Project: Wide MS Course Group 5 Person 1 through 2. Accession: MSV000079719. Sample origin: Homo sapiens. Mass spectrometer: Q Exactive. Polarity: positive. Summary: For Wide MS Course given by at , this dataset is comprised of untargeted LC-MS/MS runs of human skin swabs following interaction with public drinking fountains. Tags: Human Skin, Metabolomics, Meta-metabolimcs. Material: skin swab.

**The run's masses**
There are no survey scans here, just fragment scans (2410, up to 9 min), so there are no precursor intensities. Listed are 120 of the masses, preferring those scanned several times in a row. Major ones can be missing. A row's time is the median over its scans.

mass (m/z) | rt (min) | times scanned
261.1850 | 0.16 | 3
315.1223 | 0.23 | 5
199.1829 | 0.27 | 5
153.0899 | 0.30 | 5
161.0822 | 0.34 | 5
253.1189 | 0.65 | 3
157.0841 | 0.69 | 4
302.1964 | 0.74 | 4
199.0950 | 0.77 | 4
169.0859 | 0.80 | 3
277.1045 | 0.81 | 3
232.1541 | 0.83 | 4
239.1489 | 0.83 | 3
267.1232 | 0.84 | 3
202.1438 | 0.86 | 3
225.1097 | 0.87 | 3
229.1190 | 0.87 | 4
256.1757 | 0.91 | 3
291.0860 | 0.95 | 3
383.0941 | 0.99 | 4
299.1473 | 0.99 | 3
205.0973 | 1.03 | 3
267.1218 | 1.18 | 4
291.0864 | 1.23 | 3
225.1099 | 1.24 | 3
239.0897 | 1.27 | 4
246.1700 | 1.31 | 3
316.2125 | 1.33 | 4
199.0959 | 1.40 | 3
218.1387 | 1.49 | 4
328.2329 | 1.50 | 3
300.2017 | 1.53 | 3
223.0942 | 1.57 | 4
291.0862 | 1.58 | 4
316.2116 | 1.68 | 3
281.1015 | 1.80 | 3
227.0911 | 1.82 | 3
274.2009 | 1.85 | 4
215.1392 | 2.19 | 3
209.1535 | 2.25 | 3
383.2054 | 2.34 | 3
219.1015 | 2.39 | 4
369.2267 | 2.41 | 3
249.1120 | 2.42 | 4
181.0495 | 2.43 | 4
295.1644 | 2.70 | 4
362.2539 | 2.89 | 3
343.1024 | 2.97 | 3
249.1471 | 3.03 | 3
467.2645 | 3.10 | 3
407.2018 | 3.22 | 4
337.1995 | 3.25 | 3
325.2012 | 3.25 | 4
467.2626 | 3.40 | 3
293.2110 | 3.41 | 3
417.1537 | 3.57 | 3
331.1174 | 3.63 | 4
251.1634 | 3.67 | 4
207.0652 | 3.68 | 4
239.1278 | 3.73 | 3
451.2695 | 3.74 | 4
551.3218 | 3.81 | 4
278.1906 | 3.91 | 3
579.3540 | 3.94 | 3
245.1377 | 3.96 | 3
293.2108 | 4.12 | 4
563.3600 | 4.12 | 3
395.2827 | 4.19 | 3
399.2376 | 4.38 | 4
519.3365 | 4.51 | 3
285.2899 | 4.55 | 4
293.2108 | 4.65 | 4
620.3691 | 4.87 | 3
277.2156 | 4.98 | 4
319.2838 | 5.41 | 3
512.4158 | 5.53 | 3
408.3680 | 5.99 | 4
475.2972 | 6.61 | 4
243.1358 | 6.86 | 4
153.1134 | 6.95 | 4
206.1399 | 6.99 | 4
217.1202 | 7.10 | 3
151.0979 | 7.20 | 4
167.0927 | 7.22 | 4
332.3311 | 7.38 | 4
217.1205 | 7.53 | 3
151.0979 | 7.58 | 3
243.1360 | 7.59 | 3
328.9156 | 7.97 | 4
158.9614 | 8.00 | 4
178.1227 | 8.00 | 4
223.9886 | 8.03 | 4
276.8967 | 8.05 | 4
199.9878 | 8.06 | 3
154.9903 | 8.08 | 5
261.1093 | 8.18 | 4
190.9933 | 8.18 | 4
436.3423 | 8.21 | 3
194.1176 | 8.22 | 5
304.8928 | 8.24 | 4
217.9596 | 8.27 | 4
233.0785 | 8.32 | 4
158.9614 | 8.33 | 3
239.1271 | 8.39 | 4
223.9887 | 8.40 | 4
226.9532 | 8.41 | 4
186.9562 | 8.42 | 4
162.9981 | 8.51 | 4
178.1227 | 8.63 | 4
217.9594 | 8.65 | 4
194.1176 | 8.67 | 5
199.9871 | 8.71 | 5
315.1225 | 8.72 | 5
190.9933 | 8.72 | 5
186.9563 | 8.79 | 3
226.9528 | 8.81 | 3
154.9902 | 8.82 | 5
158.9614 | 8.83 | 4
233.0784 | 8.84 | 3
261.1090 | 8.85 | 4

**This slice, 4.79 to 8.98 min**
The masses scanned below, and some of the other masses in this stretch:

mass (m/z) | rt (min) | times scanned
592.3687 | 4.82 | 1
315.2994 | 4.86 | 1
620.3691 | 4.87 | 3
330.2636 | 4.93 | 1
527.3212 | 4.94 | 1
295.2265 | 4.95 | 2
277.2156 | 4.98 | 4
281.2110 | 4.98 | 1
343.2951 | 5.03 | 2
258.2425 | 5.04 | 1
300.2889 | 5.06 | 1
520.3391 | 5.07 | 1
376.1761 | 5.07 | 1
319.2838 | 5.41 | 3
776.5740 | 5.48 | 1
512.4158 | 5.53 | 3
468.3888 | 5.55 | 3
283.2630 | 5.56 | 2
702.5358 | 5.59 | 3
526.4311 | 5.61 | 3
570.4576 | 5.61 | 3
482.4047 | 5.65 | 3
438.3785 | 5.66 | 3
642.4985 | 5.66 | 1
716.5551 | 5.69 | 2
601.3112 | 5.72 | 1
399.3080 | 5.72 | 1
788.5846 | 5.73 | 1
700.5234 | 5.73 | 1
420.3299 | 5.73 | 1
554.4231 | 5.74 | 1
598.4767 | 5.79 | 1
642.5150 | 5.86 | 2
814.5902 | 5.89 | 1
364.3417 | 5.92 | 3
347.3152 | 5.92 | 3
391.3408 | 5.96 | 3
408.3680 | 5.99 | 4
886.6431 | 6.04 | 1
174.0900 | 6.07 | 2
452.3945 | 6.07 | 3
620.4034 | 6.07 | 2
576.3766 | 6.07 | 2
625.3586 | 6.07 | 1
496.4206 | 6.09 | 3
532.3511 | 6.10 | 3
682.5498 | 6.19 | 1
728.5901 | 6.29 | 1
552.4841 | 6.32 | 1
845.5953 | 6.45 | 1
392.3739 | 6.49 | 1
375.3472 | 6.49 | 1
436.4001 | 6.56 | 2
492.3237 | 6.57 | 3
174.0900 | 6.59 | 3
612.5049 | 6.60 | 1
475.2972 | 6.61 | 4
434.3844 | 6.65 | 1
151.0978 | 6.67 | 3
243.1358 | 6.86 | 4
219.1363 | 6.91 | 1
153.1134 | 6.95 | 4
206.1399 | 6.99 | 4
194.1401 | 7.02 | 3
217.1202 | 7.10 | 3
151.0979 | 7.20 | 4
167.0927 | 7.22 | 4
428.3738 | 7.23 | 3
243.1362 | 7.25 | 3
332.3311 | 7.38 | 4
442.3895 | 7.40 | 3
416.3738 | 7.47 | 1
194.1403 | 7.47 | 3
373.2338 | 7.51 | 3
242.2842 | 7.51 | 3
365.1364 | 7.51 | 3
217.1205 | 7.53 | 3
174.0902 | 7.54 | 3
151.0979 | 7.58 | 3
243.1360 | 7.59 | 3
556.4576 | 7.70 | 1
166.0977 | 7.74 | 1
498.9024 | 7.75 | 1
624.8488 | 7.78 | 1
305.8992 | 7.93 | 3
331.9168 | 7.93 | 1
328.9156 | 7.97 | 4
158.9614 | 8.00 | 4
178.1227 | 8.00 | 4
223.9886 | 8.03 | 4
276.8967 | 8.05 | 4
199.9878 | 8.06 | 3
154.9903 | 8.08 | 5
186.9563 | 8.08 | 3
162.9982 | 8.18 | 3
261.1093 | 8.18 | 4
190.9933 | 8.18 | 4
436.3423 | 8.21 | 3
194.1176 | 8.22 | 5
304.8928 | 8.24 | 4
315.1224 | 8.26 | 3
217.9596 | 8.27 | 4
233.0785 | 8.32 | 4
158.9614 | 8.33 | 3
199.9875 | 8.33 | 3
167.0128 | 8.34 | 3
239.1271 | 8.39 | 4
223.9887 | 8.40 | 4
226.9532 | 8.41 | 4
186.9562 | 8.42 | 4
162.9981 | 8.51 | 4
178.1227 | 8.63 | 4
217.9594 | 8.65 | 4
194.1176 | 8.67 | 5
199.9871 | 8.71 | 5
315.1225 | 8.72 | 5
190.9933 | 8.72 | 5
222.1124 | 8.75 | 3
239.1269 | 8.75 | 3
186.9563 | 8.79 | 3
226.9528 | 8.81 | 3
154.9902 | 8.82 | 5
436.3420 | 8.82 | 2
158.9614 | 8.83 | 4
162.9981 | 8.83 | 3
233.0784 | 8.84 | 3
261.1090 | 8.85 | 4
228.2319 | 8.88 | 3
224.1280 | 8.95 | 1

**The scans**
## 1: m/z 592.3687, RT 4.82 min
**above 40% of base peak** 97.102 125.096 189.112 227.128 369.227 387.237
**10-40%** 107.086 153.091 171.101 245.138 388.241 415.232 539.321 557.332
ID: Ion C29H54NO11+, likely [M+NH4]+ of C29H50O11; structure open. Confidence 1.00.
Assigned peaks:
  m/z 557.332 C29H49O10+ loss of H2O + NH3
  m/z 539.321 C29H47O9+ loss of 2 H2O + NH3
  m/z 415.232 C21H35O8+
  m/z 387.237 C20H35O7+
  m/z 369.227 C20H33O6+
  m/z 245.138 C12H21O5+
  m/z 227.128 C12H19O4+
  m/z 189.112 C9H17O4+
  m/z 171.101 C9H15O3+
  m/z 153.091 C9H13O2+
  m/z 107.086 C8H11+
  m/z 97.102 C7H13+

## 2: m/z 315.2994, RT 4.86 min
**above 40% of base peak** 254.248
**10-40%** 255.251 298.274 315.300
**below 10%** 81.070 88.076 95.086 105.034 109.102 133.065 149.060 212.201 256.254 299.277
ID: Ion C18H39N2O2+, likely [M+H]+ of C18H38N2O2; structure open. Confidence 0.98.
Assigned peaks:
  m/z 315.300 precursor
  m/z 298.274 C18H36NO2+ loss of NH3
  m/z 254.248 C16H32NO+ loss of C2H7NO
  m/z 212.201 C13H26NO+

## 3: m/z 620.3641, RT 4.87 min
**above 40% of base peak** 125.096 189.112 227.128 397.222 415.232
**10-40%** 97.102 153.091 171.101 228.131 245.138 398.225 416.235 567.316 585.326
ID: Ion formula probably C30H54NO12+.
Assigned peaks:
  m/z 585.326 C30H49O11+ loss of H2O + NH3
  m/z 567.316 C30H47O10+ loss of 2 H2O + NH3
  m/z 415.232 C21H35O8+
  m/z 397.222 C21H33O7+
  m/z 245.138 C12H21O5+
  m/z 227.128 C12H19O4+
  m/z 189.112 C9H17O4+
  m/z 171.101 C9H15O3+
  m/z 153.091 C9H13O2+
  m/z 97.102 C7H13+

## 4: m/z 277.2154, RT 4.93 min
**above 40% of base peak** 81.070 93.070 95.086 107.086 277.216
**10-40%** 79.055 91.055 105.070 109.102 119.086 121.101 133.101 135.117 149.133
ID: The ion is C18H29O2+. Confidence 1.00.
Assigned peaks:
  m/z 277.216 precursor
  m/z 149.133 C11H17+
  m/z 135.117 C10H15+
  m/z 133.101 C10H13+
  m/z 121.101 C9H13+
  m/z 119.086 C9H11+
  m/z 109.102 C8H13+
  m/z 107.086 C8H11+
  m/z 105.070 C8H9+
  m/z 95.086 C7H11+
  m/z 93.070 C7H9+
  m/z 91.055 C7H7+
  m/z 81.070 C6H9+
  m/z 79.055 C6H7+

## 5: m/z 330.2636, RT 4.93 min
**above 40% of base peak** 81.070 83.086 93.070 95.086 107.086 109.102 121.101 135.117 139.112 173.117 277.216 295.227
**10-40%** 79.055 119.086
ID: Ion C18H36NO4+, likely [M+NH4]+ of C18H32O4; structure open. Confidence 0.96.
Assigned peaks:
  m/z 295.227 C18H31O3+ loss of H2O + NH3
  m/z 277.216 C18H29O2+ loss of 2 H2O + NH3
  m/z 173.117 C9H17O3+
  m/z 139.112 C9H15O+
  m/z 135.117 C10H15+
  m/z 121.101 C9H13+
  m/z 119.086 C9H11+
  m/z 109.102 C8H13+
  m/z 107.086 C8H11+
  m/z 95.086 C7H11+
  m/z 93.070 C7H9+
  m/z 83.086 C6H11+
  m/z 81.070 C6H9+
  m/z 79.055 C6H7+

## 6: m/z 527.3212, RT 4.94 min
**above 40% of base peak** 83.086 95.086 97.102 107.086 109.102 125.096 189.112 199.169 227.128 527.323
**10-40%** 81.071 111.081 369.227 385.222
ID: Formula only (level 4): ion C28H47O9+; adduct uncertain.
Assigned peaks:
  m/z 527.323 precursor
  m/z 385.222 C20H33O7+
  m/z 369.227 C20H33O6+
  m/z 227.128 C12H19O4+
  m/z 199.169 C12H23O2+
  m/z 189.112 C9H17O4+
  m/z 111.081 C7H11O+
  m/z 109.102 C8H13+
  m/z 107.086 C8H11+
  m/z 97.102 C7H13+
  m/z 95.086 C7H11+
  m/z 83.086 C6H11+
  m/z 81.071 C6H9+

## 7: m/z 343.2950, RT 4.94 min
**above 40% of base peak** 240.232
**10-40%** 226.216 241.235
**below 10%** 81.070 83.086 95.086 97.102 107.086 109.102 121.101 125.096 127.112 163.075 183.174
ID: The ion is C19H39N2O3+. Confidence 1.00.
Assigned peaks:
  m/z 240.232 C15H30NO+
  m/z 226.216 C14H28NO+
  m/z 109.102 C8H13+
  m/z 95.086 C7H11+

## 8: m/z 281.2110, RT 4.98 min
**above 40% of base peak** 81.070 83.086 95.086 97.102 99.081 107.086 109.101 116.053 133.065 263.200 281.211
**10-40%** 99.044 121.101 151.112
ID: The ion is C17H29O3+. Confidence 1.00.
Assigned peaks:
  m/z 281.211 precursor
  m/z 263.200 C17H27O2+ loss of H2O
  m/z 151.112 C10H15O+
  m/z 133.065 C9H9O+
  m/z 121.101 C9H13+
  m/z 109.101 C8H13+
  m/z 107.086 C8H11+
  m/z 99.081 C6H11O+
  m/z 99.044 C5H7O2+
  m/z 97.102 C7H13+
  m/z 95.086 C7H11+
  m/z 83.086 C6H11+
  m/z 81.070 C6H9+

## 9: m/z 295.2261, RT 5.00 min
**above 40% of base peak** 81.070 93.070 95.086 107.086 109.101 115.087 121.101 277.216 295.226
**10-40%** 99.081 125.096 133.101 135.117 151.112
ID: Comes out with scan 5, and together they fit one molecule, C18H32O4, as [M+NH4]+ there and [M+H-H2O]+ here. So this ion is probably C18H31O3+.
Assigned peaks:
  m/z 295.226 precursor
  m/z 277.216 C18H29O2+ loss of H2O
  m/z 151.112 C10H15O+
  m/z 135.117 C10H15+
  m/z 133.101 C10H13+
  m/z 121.101 C9H13+
  m/z 109.101 C8H13+
  m/z 107.086 C8H11+
  m/z 99.081 C6H11O+
  m/z 95.086 C7H11+
  m/z 93.070 C7H9+
  m/z 81.070 C6H9+

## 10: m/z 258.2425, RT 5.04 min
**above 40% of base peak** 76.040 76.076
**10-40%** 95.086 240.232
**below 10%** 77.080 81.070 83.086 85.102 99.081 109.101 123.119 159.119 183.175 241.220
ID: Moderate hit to Lauric isopropanolamide, CCCCCCCCCCCC(=O)NCC(C)O; C15H31NO2 as [M+H]+. The formula is firmer than the structure. Branching and double-bond position are not determined by this spectrum.
Assigned peaks:
  m/z 240.232 C15H30NO+ loss of H2O
  m/z 183.175 C12H23O+ loss of C3H9NO
  m/z 109.101 C8H13+
  m/z 95.086 C7H11+
  m/z 85.102 C6H13+
  m/z 83.086 C6H11+
  m/z 81.070 C6H9+
  m/z 76.076 C3H10NO+

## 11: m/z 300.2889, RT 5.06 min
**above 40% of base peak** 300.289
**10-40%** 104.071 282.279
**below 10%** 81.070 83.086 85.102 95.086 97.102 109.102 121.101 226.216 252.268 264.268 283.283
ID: Ion C18H38NO2+, likely [M+H]+ of C18H37NO2; structure open. Confidence 0.75.
Assigned peaks:
  m/z 300.289 precursor
  m/z 282.279 C18H36NO+ loss of H2O
  m/z 264.268 C18H34N+ loss of 2 H2O
  m/z 252.268 C17H34N+ loss of CH4O2
  m/z 226.216 C14H28NO+ loss of C4H10O
  m/z 121.101 C9H13+
  m/z 109.102 C8H13+
  m/z 104.071 C4H10NO2+
  m/z 97.102 C7H13+
  m/z 95.086 C7H11+
  m/z 85.102 C6H13+
  m/z 83.086 C6H11+
  m/z 81.070 C6H9+

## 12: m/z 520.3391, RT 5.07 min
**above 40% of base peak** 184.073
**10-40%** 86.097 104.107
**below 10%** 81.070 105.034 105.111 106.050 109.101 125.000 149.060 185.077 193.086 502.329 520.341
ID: [M+H]+ of LPC 18:2, C26H50NO7P (rule-based lipid annotation).
Assigned peaks:
  m/z 520.341 precursor
  m/z 184.073 C5H15NO4P+
  m/z 149.060 C9H9O2+
  m/z 125.000 C2H6O4P+
  m/z 104.107 C5H14NO+
  m/z 86.097 C5H12N+

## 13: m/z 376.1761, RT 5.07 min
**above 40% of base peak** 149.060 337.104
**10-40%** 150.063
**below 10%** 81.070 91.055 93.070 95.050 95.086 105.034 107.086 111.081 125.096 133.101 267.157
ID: Best structure, with high confidence: Triethylene glycol dibenzoate, O=C(OCCOCCOCCOC(=O)c1ccccc1)c1ccccc1 (C20H22O6, [M+NH4]+). Confidence 0.90. Likely class: Benzene and substituted derivatives.
Ranked candidates for C20H22O6 [M+NH4]+:
  Triethylene glycol dibenzoate, O=C(OCCOCCOCCOC(=O)c1ccccc1)c1ccccc1 (90%)
  none of these (10%)
Assigned peaks:
  m/z 149.060 C9H9O2+ (*CCOC(=O)c1ccccc1)
  m/z 105.034 C7H5O+ benzoyl

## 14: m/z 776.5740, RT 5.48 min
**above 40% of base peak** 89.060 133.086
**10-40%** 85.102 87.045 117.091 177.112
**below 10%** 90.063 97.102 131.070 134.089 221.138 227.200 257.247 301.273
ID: Ion C38H82NO14+, likely [M+NH4]+ of C38H78O14; structure open. Confidence 0.90.
Assigned peaks:
  m/z 257.247 C16H33O2+
  m/z 227.200 C14H27O2+
  m/z 177.112 C8H17O4+
  m/z 133.086 C6H13O3+
  m/z 131.070 C6H11O3+
  m/z 117.091 C6H13O2+
  m/z 97.102 C7H13+
  m/z 89.060 C4H9O2+
  m/z 87.045 C4H7O2+
  m/z 85.102 C6H13+

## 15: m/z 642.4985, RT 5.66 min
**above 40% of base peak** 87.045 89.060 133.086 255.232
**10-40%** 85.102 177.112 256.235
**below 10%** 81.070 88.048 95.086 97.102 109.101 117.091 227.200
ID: Fragments with one fitting formula: 133.086 C6H13O3+, 117.091 C6H13O2+, 109.101 C8H13+, 97.102 C7H13+, 95.086 C7H11+, 89.060 C4H9O2+, 87.045 C4H7O2+, 85.102 C6H13+, 81.070 C6H9+.

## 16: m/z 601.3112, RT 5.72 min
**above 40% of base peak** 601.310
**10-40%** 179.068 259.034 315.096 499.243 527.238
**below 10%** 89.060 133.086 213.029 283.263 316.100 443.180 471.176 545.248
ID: Ion C28H51NaO10P+, likely [M+Na]+ of C28H51O10P; structure open. Confidence 0.80.
Assigned peaks:
  m/z 601.310 precursor
  m/z 545.248 C24H43NaO10P+ loss of C4H8
  m/z 527.238 C24H41NaO9P+ loss of C4H10O
  m/z 499.243 C23H41NaO8P+
  m/z 471.176 C20H33NaO9P+
  m/z 443.180 C19H33NaO8P+
  m/z 315.096 C12H21NaO6P+
  m/z 283.263 C18H35O2+
  m/z 259.034 C8H13NaO6P+
  m/z 213.029 C7H11NaO4P+
  m/z 179.068 C8H12NaO3+
  m/z 133.086 C6H13O3+
  m/z 89.060 C4H9O2+

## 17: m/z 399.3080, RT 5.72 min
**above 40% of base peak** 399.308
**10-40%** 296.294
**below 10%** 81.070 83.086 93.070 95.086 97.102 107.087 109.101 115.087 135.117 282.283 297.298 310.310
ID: Ion formula probably C21H44NaO5+.

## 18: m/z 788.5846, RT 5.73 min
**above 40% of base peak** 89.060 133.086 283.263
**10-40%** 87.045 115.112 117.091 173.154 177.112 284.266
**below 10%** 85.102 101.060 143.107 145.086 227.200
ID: Fragments with one fitting formula: 145.086 C7H13O3+, 133.086 C6H13O3+, 117.091 C6H13O2+, 115.112 C7H15O+, 89.060 C4H9O2+, 87.045 C4H7O2+.

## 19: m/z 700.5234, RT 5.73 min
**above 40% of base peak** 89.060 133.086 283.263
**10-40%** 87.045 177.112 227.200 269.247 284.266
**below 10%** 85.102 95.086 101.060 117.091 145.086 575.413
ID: Ion C35H74NO12+, likely [M+NH4]+ of C35H70O12; structure open. This scan alone may not settle the call. Confidence 0.72.
Ranked candidates for C35H70O12 [M+NH4]+:
  CCCCCCCCCCCCCCC(=O)OCCOCCOCCOCCOCCOCCOCCOCCOCCOCCO (in silico) (12%)
  none of these (88%)
Assigned peaks:
  m/z 283.263 C18H35O2+
  m/z 269.247 C17H33O2+
  m/z 227.200 C14H27O2+
  m/z 177.112 C8H17O4+
  m/z 145.086 C7H13O3+
  m/z 133.086 C6H13O3+
  m/z 117.091 C6H13O2+
  m/z 101.060 C5H9O2+
  m/z 95.086 C7H11+
  m/z 89.060 C4H9O2+
  m/z 87.045 C4H7O2+
  m/z 85.102 C6H13+

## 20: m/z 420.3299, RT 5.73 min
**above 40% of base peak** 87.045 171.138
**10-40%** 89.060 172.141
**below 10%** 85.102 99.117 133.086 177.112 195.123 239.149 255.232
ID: Fragments with one fitting formula: 133.086 C6H13O3+, 89.060 C4H9O2+, 87.045 C4H7O2+.

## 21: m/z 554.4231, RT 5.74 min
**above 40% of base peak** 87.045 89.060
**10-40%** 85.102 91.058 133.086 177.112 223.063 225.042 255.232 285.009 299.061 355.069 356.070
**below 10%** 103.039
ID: Ion C28H60NO9+, likely [M+NH4]+ of C28H56O9; structure open. Confidence 0.78.
Ranked candidates for C28H56O9 [M+NH4]+:
  CCCCCCCCCCCCOCCOCCOCCOCCOCCOCCOCCOC(C)=O (38%)
  none of these (62%)
Assigned peaks:
  m/z 255.232 C16H31O2+
  m/z 177.112 C8H17O4+
  m/z 133.086 C6H13O3+
  m/z 103.039 C4H7O3+
  m/z 89.060 C4H9O2+
  m/z 87.045 C4H7O2+
  m/z 85.102 C6H13+

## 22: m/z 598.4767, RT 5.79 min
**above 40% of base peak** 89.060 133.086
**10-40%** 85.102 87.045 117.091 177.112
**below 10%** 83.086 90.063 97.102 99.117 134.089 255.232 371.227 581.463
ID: Fragments with one fitting formula: 133.086 C6H13O3+, 117.091 C6H13O2+, 97.102 C7H13+, 89.060 C4H9O2+, 87.045 C4H7O2+, 85.102 C6H13+, 83.086 C6H11+.

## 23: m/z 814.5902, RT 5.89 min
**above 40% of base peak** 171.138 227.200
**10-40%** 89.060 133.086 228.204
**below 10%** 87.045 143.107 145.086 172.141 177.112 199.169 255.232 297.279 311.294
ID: Ion C41H84NO14+, likely [M+NH4]+ of C41H80O14; structure open. Confidence 0.98.
Assigned peaks:
  m/z 311.294 C20H39O2+
  m/z 255.232 C16H31O2+
  m/z 227.200 C14H27O2+
  m/z 199.169 C12H23O2+
  m/z 177.112 C8H17O4+
  m/z 171.138 C10H19O2+
  m/z 143.107 C8H15O2+
  m/z 133.086 C6H13O3+
  m/z 89.060 C4H9O2+
  m/z 87.045 C4H7O2+

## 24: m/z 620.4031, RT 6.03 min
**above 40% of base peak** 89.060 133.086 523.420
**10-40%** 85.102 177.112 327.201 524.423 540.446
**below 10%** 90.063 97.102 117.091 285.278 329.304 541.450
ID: Likely CCCCCCCCCCCCCCOCCOCCOCCOCCOCCOCCOCCOS(=O)(=O)O or a close isomer (C28H58O11S, [M+NH4]+). Confidence 0.71.
Assigned peaks:
  m/z 523.420 C28H59O8+ loss of H3NO3S
  m/z 329.304 C20H41O3+
  m/z 327.201 C14H31O8+
  m/z 285.278 C18H37O2+
  m/z 177.112 C8H17O4+
  m/z 133.086 C6H13O3+
  m/z 117.091 C6H13O2+
  m/z 97.102 C7H13+
  m/z 89.060 C4H9O2+
  m/z 85.102 C6H13+

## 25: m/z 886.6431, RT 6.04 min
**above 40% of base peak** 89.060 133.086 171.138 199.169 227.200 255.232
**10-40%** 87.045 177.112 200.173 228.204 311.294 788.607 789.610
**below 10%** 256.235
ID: Fragments with one fitting formula: 133.086 C6H13O3+, 89.060 C4H9O2+, 87.045 C4H7O2+.

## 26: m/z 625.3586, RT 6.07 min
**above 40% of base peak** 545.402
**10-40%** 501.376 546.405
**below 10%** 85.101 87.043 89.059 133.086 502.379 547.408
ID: Appears at about the same time as scan 24, and the two masses fit one molecule, C28H58O11S, as [M+NH4]+ there and [M+Na]+ here. [M+Na]+ of C28H58O11S; a weak lead is CCCCCCCCCCCCCCOCCOCCOCCOCCOCCOCCOCCOS(=O)(=O)O or something close to it. Confidence 0.68.
Assigned peaks:
  m/z 545.402 C28H58NaO8+ loss of SO3
  m/z 501.376 C26H54NaO7+
  m/z 89.059 C4H9O2+
  m/z 87.043 C4H7O2+

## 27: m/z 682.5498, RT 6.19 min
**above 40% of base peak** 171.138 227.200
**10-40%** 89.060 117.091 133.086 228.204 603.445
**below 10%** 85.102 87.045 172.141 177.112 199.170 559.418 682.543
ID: Fragments with one fitting formula: 133.086 C6H13O3+, 117.091 C6H13O2+, 89.060 C4H9O2+, 87.045 C4H7O2+, 85.102 C6H13+.

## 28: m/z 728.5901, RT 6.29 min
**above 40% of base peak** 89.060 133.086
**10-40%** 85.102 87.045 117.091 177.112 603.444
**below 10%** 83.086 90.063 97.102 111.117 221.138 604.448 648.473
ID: [M+NH4]+ of C38H78O11; a weak lead is CCCCCCCCCCCCCCCCCCOCCOCCOCCOCCOCCOCCOCCOCCOCCOCCO or something close to it. Confidence 0.52. Likely class: Organooxygen compounds.
Assigned peaks:
  m/z 117.091 C6H13O2+
  m/z 111.117 C8H15+
  m/z 97.102 C7H13+
  m/z 87.045 C4H7O2+
  m/z 85.102 C6H13+
  m/z 83.086 C6H11+

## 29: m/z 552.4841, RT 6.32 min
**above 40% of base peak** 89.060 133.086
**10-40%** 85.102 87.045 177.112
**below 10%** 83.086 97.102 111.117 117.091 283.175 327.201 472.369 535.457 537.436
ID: Likely CCCCCCCCCCCCCCCCCCOCCOCCOCCOCCOCCOCCO or a close isomer (C30H62O7, [M+NH4]+). Confidence 0.71.
Assigned peaks:
  m/z 535.457 C30H63O7+ loss of NH3
  m/z 283.175 C12H27O7+
  m/z 97.102 C7H13+
  m/z 87.045 C4H7O2+
  m/z 85.102 C6H13+
  m/z 83.086 C6H11+

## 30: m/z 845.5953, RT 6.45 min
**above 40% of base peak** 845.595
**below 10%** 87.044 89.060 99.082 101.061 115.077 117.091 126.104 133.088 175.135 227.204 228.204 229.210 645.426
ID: Fragments with one fitting formula: 117.091 C6H13O2+, 89.060 C4H9O2+, 87.044 C4H7O2+.

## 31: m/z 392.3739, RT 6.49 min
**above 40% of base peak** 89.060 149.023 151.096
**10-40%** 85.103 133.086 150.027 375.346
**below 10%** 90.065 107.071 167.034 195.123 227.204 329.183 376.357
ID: Ion formula probably C22H50NO4+. Confidence 0.70.
Ranked candidates for C22H46O4 [M+NH4]+:
  2-[2-(2-hexadecoxyethoxy)ethoxy]ethanol, CCCCCCCCCCCCCCCCOCCOCCOCCO (23%)
  none of these (77%)
Assigned peaks:
  m/z 375.346 C22H47O4+ loss of NH3
  m/z 151.096 C6H15O4+
  m/z 107.071 C4H11O3+

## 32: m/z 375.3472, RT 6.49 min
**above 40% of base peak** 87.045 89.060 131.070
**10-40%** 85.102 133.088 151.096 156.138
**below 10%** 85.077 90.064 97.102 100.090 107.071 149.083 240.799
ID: [M+H]+ of C22H46O4; a weak lead is 2-[2-(2-hexadecoxyethoxy)ethoxy]ethanol, CCCCCCCCCCCCCCCCOCCOCCOCCO or something close to it. Confidence 0.68.
Assigned peaks:
  m/z 151.096 C6H15O4+
  m/z 131.070 C6H11O3+
  m/z 87.045 C4H7O2+
  m/z 85.102 C6H13+

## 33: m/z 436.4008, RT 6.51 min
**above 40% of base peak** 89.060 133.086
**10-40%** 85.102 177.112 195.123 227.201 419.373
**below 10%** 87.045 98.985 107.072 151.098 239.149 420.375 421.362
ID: Likely 2-[2-[2-(2-hexadecoxyethoxy)ethoxy]ethoxy]ethanol, CCCCCCCCCCCCCCCCOCCOCCOCCOCCO or a close isomer (C24H50O5, [M+NH4]+). Confidence 0.71.
Assigned peaks:
  m/z 419.373 C24H51O5+ loss of NH3
  m/z 227.201 C14H27O2+
  m/z 195.123 C8H19O5+
  m/z 85.102 C6H13+

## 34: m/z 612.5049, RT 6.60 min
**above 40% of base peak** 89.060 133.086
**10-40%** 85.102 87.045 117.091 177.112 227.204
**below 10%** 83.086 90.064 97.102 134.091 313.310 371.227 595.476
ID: [M+NH4]+ of C32H66O9; a weak lead is CCCCCCCCCCCCCCCCOCCOCCOCCOCCOCCOCCOCCOCCO or something close to it. Confidence 0.52.
Ranked candidates for C32H66O9 [M+NH4]+:
  CCCCCCCCCCCCCCCCOCCOCCOCCOCCOCCOCCOCCOCCO (33%)
  none of these (67%)
Assigned peaks:
  m/z 595.476 C32H67O9+ loss of NH3
  m/z 371.227 C16H35O9+
  m/z 313.310 C20H41O2+
  m/z 117.091 C6H13O2+
  m/z 97.102 C7H13+
  m/z 87.045 C4H7O2+
  m/z 85.102 C6H13+
  m/z 83.086 C6H11+

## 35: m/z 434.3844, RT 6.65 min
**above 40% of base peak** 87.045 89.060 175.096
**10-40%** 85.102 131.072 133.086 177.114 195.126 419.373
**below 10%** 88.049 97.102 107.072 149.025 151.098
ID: Ion C24H52NO5+, likely [M+NH4]+ of C24H48O5; structure open. Confidence 0.83.
Ranked candidates for C24H48O5 [M+NH4]+:
  2-[2-(2-hexadecoxyethoxy)ethoxy]ethyl acetate, CCCCCCCCCCCCCCCCOCCOCCOCCOC(C)=O (41%)
  none of these (59%)
Assigned peaks:
  m/z 175.096 C8H15O4+
  m/z 87.045 C4H7O2+
  m/z 85.102 C6H13+

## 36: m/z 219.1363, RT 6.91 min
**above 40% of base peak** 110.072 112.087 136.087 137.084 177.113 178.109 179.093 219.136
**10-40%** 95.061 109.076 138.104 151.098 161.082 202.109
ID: The ion is C10H15N6+.

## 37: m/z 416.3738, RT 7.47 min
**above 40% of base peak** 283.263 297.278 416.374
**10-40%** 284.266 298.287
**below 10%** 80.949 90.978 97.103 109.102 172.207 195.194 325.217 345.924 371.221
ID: Ion formula probably C24H50NO4+. Confidence 0.71.
Assigned peaks:
  m/z 416.374 precursor
  m/z 297.278 C19H37O2+
  m/z 283.263 C18H35O2+

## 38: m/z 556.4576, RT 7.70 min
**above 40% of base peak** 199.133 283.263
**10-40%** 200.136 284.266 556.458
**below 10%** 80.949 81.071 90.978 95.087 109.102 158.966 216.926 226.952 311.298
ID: Tentative formulas, best first: C32H62NO6+, score 0.81. Assuming C32H62NO6+: fragment formulas: 283.263 C18H35O2+, 199.133 C11H19O3+, 109.102 C8H13+.

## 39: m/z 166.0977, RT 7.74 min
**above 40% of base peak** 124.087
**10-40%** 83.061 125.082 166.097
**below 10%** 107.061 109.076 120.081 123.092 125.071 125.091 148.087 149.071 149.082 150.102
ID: Ion C8H12N3O+, likely [M+H]+ of C8H11N3O; structure open. Confidence 0.90.
Ranked candidates for C8H11N3O [M+H]+:
  N-(2,5-dimethylpyrimidin-4-yl)acetamide, CC(=O)Nc1nc(C)ncc1C (in silico) (9%)
  CC(=O)Nc1cnc(C)nc1C (in silico) (4%)
  CC(=O)Nc1nc(C)cnc1C (in silico) (4%)
  none of these (83%)
Assigned peaks:
  m/z 166.097 precursor
  m/z 148.087 C8H10N3+ loss of H2O
  m/z 125.071 C6H9N2O+ loss of C2H3N
  m/z 124.087 C6H10N3+ loss of C2H2O
  m/z 109.076 C6H9N2+ loss of C2H3NO
  m/z 107.061 C6H7N2+ loss of C2H5NO
  m/z 83.061 C4H7N2+ loss of C4H5NO

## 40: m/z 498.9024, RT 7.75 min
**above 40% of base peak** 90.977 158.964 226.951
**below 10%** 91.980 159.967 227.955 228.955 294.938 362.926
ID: Reads as salt cluster ion. Confidence 0.96.

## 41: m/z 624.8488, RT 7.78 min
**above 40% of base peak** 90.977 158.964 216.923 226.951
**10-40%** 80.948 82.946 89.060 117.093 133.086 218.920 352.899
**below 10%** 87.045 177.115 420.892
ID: Reads as inorganic or metal-containing ion. Confidence 0.80.

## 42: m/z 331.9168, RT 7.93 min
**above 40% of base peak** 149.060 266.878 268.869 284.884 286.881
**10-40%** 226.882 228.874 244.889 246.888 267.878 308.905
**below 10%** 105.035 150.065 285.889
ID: Reads as inorganic or metal-containing ion. Confidence 0.80.

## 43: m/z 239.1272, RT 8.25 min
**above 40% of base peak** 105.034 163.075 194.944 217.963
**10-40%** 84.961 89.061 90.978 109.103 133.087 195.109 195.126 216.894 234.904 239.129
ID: Not annotated.

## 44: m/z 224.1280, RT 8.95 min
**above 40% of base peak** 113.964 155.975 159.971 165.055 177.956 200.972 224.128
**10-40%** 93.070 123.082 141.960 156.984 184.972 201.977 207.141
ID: Ion formula probably C12H18NO3+. The call may need more than this one scan. Some main peaks are unassigned, so the spectrum may be mixed.

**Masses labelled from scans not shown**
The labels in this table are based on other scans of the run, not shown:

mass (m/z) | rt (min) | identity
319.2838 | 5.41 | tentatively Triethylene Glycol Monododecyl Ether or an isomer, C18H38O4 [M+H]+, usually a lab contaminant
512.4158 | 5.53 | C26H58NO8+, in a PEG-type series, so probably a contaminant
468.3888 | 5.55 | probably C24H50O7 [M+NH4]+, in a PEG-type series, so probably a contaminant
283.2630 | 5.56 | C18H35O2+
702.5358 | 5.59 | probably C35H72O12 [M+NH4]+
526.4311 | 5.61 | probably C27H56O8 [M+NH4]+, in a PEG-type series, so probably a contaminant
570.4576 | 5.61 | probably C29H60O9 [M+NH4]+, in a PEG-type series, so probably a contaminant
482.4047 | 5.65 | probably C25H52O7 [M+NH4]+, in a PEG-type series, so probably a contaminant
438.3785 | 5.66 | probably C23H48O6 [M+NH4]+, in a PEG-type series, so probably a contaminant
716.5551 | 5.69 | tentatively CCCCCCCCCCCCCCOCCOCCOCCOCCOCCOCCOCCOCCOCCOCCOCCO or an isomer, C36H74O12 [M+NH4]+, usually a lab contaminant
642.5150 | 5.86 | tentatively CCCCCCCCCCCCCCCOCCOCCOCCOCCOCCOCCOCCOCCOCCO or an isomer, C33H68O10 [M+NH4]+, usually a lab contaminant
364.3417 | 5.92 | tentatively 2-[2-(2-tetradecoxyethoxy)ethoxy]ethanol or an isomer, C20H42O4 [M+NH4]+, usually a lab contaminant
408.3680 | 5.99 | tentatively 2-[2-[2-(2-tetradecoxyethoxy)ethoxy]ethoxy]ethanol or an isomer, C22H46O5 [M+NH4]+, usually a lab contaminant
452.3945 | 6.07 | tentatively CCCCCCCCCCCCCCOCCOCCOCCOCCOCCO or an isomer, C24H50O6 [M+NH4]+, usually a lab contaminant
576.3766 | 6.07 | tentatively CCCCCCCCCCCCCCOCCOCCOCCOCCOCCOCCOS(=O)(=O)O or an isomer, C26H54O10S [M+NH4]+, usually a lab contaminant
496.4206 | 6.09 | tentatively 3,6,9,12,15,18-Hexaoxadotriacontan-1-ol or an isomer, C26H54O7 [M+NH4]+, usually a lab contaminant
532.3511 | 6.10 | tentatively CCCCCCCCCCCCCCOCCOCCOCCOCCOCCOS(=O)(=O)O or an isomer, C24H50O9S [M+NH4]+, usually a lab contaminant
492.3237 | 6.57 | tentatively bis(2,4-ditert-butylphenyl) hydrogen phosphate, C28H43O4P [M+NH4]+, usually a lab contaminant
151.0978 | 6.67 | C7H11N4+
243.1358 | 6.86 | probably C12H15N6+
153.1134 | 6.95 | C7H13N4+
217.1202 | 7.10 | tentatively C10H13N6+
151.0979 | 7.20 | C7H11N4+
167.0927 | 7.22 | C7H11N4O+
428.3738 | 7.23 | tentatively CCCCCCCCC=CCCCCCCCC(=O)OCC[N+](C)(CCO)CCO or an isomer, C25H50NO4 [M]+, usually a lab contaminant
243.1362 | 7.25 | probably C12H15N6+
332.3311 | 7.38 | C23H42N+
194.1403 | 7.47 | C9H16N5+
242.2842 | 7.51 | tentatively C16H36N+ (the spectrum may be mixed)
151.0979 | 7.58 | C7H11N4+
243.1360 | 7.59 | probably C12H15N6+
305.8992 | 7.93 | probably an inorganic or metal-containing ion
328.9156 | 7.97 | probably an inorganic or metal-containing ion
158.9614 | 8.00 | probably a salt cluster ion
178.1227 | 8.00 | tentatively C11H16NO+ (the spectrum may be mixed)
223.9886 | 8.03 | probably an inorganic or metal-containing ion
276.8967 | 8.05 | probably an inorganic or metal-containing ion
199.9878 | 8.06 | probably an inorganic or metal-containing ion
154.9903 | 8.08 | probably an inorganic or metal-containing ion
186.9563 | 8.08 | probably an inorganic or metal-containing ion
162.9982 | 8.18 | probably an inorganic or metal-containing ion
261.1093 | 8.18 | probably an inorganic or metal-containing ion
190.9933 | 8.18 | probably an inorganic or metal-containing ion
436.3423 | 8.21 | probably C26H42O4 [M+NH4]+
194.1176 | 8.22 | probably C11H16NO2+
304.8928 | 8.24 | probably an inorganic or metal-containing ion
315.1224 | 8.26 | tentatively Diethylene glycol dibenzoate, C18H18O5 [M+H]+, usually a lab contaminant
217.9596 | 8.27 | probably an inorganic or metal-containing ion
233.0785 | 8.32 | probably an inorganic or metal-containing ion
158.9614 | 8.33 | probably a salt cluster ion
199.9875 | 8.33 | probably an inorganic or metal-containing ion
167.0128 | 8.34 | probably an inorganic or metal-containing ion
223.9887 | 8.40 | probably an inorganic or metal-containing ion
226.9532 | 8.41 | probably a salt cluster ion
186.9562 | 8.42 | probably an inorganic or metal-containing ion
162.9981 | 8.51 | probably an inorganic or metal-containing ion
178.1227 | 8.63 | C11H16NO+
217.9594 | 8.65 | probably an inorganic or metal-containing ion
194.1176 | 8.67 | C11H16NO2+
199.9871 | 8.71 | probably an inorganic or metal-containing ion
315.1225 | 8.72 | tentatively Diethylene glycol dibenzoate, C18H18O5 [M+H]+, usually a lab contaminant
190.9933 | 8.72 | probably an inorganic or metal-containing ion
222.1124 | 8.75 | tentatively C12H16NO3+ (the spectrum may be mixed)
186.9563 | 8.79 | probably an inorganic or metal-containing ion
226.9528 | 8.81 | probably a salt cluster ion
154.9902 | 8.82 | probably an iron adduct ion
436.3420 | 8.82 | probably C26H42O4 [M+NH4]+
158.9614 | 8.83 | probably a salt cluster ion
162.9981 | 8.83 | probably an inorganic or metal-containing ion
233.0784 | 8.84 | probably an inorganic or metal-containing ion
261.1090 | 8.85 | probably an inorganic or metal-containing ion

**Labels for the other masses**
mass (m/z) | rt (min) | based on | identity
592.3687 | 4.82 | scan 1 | probably C29H50O11 [M+NH4]+
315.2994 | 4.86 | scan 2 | probably C18H38N2O2 [M+H]+
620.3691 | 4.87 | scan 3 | tentatively C30H54NO12+
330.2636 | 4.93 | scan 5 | probably C18H32O4 [M+NH4]+
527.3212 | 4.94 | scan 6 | C28H47O9+
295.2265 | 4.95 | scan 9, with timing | probably [M+H-H2O]+ of the molecule that gives 330.2636 (C18H32O4)
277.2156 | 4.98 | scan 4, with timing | probably [M+H-2H2O]+ of the molecule that gives 330.2636 (C18H32O4)
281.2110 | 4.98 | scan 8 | C17H29O3+
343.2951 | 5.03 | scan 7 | C19H39N2O3+
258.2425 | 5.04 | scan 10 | tentatively Lauric isopropanolamide or an isomer, C15H31NO2 [M+H]+
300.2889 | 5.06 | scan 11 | probably C18H37NO2 [M+H]+
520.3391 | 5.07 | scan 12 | LPC 18:2, C26H50NO7P [M+H]+
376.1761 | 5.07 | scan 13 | Triethylene glycol dibenzoate, C20H22O6 [M+NH4]+, usually a lab contaminant
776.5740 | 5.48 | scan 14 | probably C38H78O14 [M+NH4]+, in a PEG-type series, so probably a contaminant
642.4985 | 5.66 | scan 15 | not assigned
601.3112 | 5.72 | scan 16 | probably C28H51O10P [M+Na]+
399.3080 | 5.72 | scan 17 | tentatively C21H44NaO5+
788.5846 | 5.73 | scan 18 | not assigned
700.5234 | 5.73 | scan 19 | probably C35H70O12 [M+NH4]+
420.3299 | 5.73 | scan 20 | not assigned
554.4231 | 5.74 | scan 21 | probably C28H56O9 [M+NH4]+
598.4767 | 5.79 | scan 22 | not assigned
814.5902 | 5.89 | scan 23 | probably C41H80O14 [M+NH4]+
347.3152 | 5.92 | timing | probably [M+H]+ of the molecule that gives 364.3417 (tentatively 2-[2-(2-tetradecoxyethoxy)ethoxy]ethanol or an isomer), usually a lab contaminant
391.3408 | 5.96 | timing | probably [M+H]+ of the molecule that gives 408.3680 (C22H46O5), usually a lab contaminant
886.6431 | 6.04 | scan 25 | not assigned
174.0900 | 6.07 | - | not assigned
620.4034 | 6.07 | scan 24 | likely CCCCCCCCCCCCCCOCCOCCOCCOCCOCCOCCOCCOS(=O)(=O)O or an isomer, C28H58O11S [M+NH4]+, usually a lab contaminant
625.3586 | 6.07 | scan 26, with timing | probably [M+Na]+ of the molecule that gives 620.4034 (C28H58O11S), usually a lab contaminant
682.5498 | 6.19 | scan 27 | not assigned
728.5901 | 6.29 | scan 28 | tentatively CCCCCCCCCCCCCCCCCCOCCOCCOCCOCCOCCOCCOCCOCCOCCOCCO or an isomer, C38H78O11 [M+NH4]+, usually a lab contaminant
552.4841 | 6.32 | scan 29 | likely CCCCCCCCCCCCCCCCCCOCCOCCOCCOCCOCCOCCO or an isomer, C30H62O7 [M+NH4]+, usually a lab contaminant
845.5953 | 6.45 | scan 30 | not assigned
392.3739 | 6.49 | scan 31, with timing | probably [M+NH4]+ of the molecule that gives 375.3472 (tentatively 2-[2-(2-hexadecoxyethoxy)ethoxy]ethanol or an isomer), usually a lab contaminant
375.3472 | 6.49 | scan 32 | tentatively 2-[2-(2-hexadecoxyethoxy)ethoxy]ethanol or an isomer, C22H46O4 [M+H]+, usually a lab contaminant
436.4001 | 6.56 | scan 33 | likely 2-[2-[2-(2-hexadecoxyethoxy)ethoxy]ethoxy]ethanol or an isomer, C24H50O5 [M+NH4]+, usually a lab contaminant
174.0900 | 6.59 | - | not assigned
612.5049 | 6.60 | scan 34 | tentatively CCCCCCCCCCCCCCCCOCCOCCOCCOCCOCCOCCOCCOCCO or an isomer, C32H66O9 [M+NH4]+, usually a lab contaminant
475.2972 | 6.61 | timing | probably [M+H]+ of the molecule that gives 492.3237 (C28H43O4P), usually a lab contaminant
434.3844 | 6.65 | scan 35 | probably C24H48O5 [M+NH4]+
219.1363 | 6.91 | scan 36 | probably C10H15N6+
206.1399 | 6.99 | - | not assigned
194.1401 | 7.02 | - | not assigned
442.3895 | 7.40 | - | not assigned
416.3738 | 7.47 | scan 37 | tentatively C24H50NO4+
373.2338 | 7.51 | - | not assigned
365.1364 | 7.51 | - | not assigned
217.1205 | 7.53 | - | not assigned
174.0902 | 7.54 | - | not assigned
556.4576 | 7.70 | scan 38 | not assigned
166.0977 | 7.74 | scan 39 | probably C8H11N3O [M+H]+
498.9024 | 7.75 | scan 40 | probably a salt cluster ion
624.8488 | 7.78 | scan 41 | probably an inorganic or metal-containing ion
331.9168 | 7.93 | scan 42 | probably an inorganic or metal-containing ion
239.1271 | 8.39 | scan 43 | not assigned
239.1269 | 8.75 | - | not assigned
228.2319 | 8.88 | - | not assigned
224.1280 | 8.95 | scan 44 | tentatively C12H18NO3+ (the spectrum may be mixed)

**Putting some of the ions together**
- At 4.93 min, 3 masses probably come from one molecule, C18H32O4: 330.2636 [M+NH4]+, 295.2265 [M+H-H2O]+ and 277.2156 [M+H-2H2O]+.
- At 5.92 min, 2 masses probably come from one molecule, tentatively 2-[2-(2-tetradecoxyethoxy)ethoxy]ethanol or an isomer (C20H42O4), usually a lab contaminant: 364.3417 [M+NH4]+ and 347.3152 [M+H]+.
- At 5.99 min, 2 masses probably come from one molecule, tentatively 2-[2-[2-(2-tetradecoxyethoxy)ethoxy]ethoxy]ethanol or an isomer (C22H46O5), usually a lab contaminant: 408.3680 [M+NH4]+ and 391.3408 [M+H]+.
- At 6.07 min, 2 masses probably come from one molecule, likely CCCCCCCCCCCCCCOCCOCCOCCOCCOCCOCCOCCOS(=O)(=O)O or an isomer (C28H58O11S), usually a lab contaminant: 620.4034 [M+NH4]+ and 625.3586 [M+Na]+.
- At 6.49 min, 2 masses probably come from one molecule, tentatively 2-[2-(2-hexadecoxyethoxy)ethoxy]ethanol or an isomer (C22H46O4), usually a lab contaminant: 375.3472 [M+H]+ and 392.3739 [M+NH4]+.
- At 6.57 min, 2 masses probably come from one molecule, tentatively bis(2,4-ditert-butylphenyl) hydrogen phosphate (C28H43O4P), usually a lab contaminant: 492.3237 [M+NH4]+ and 475.2972 [M+H]+.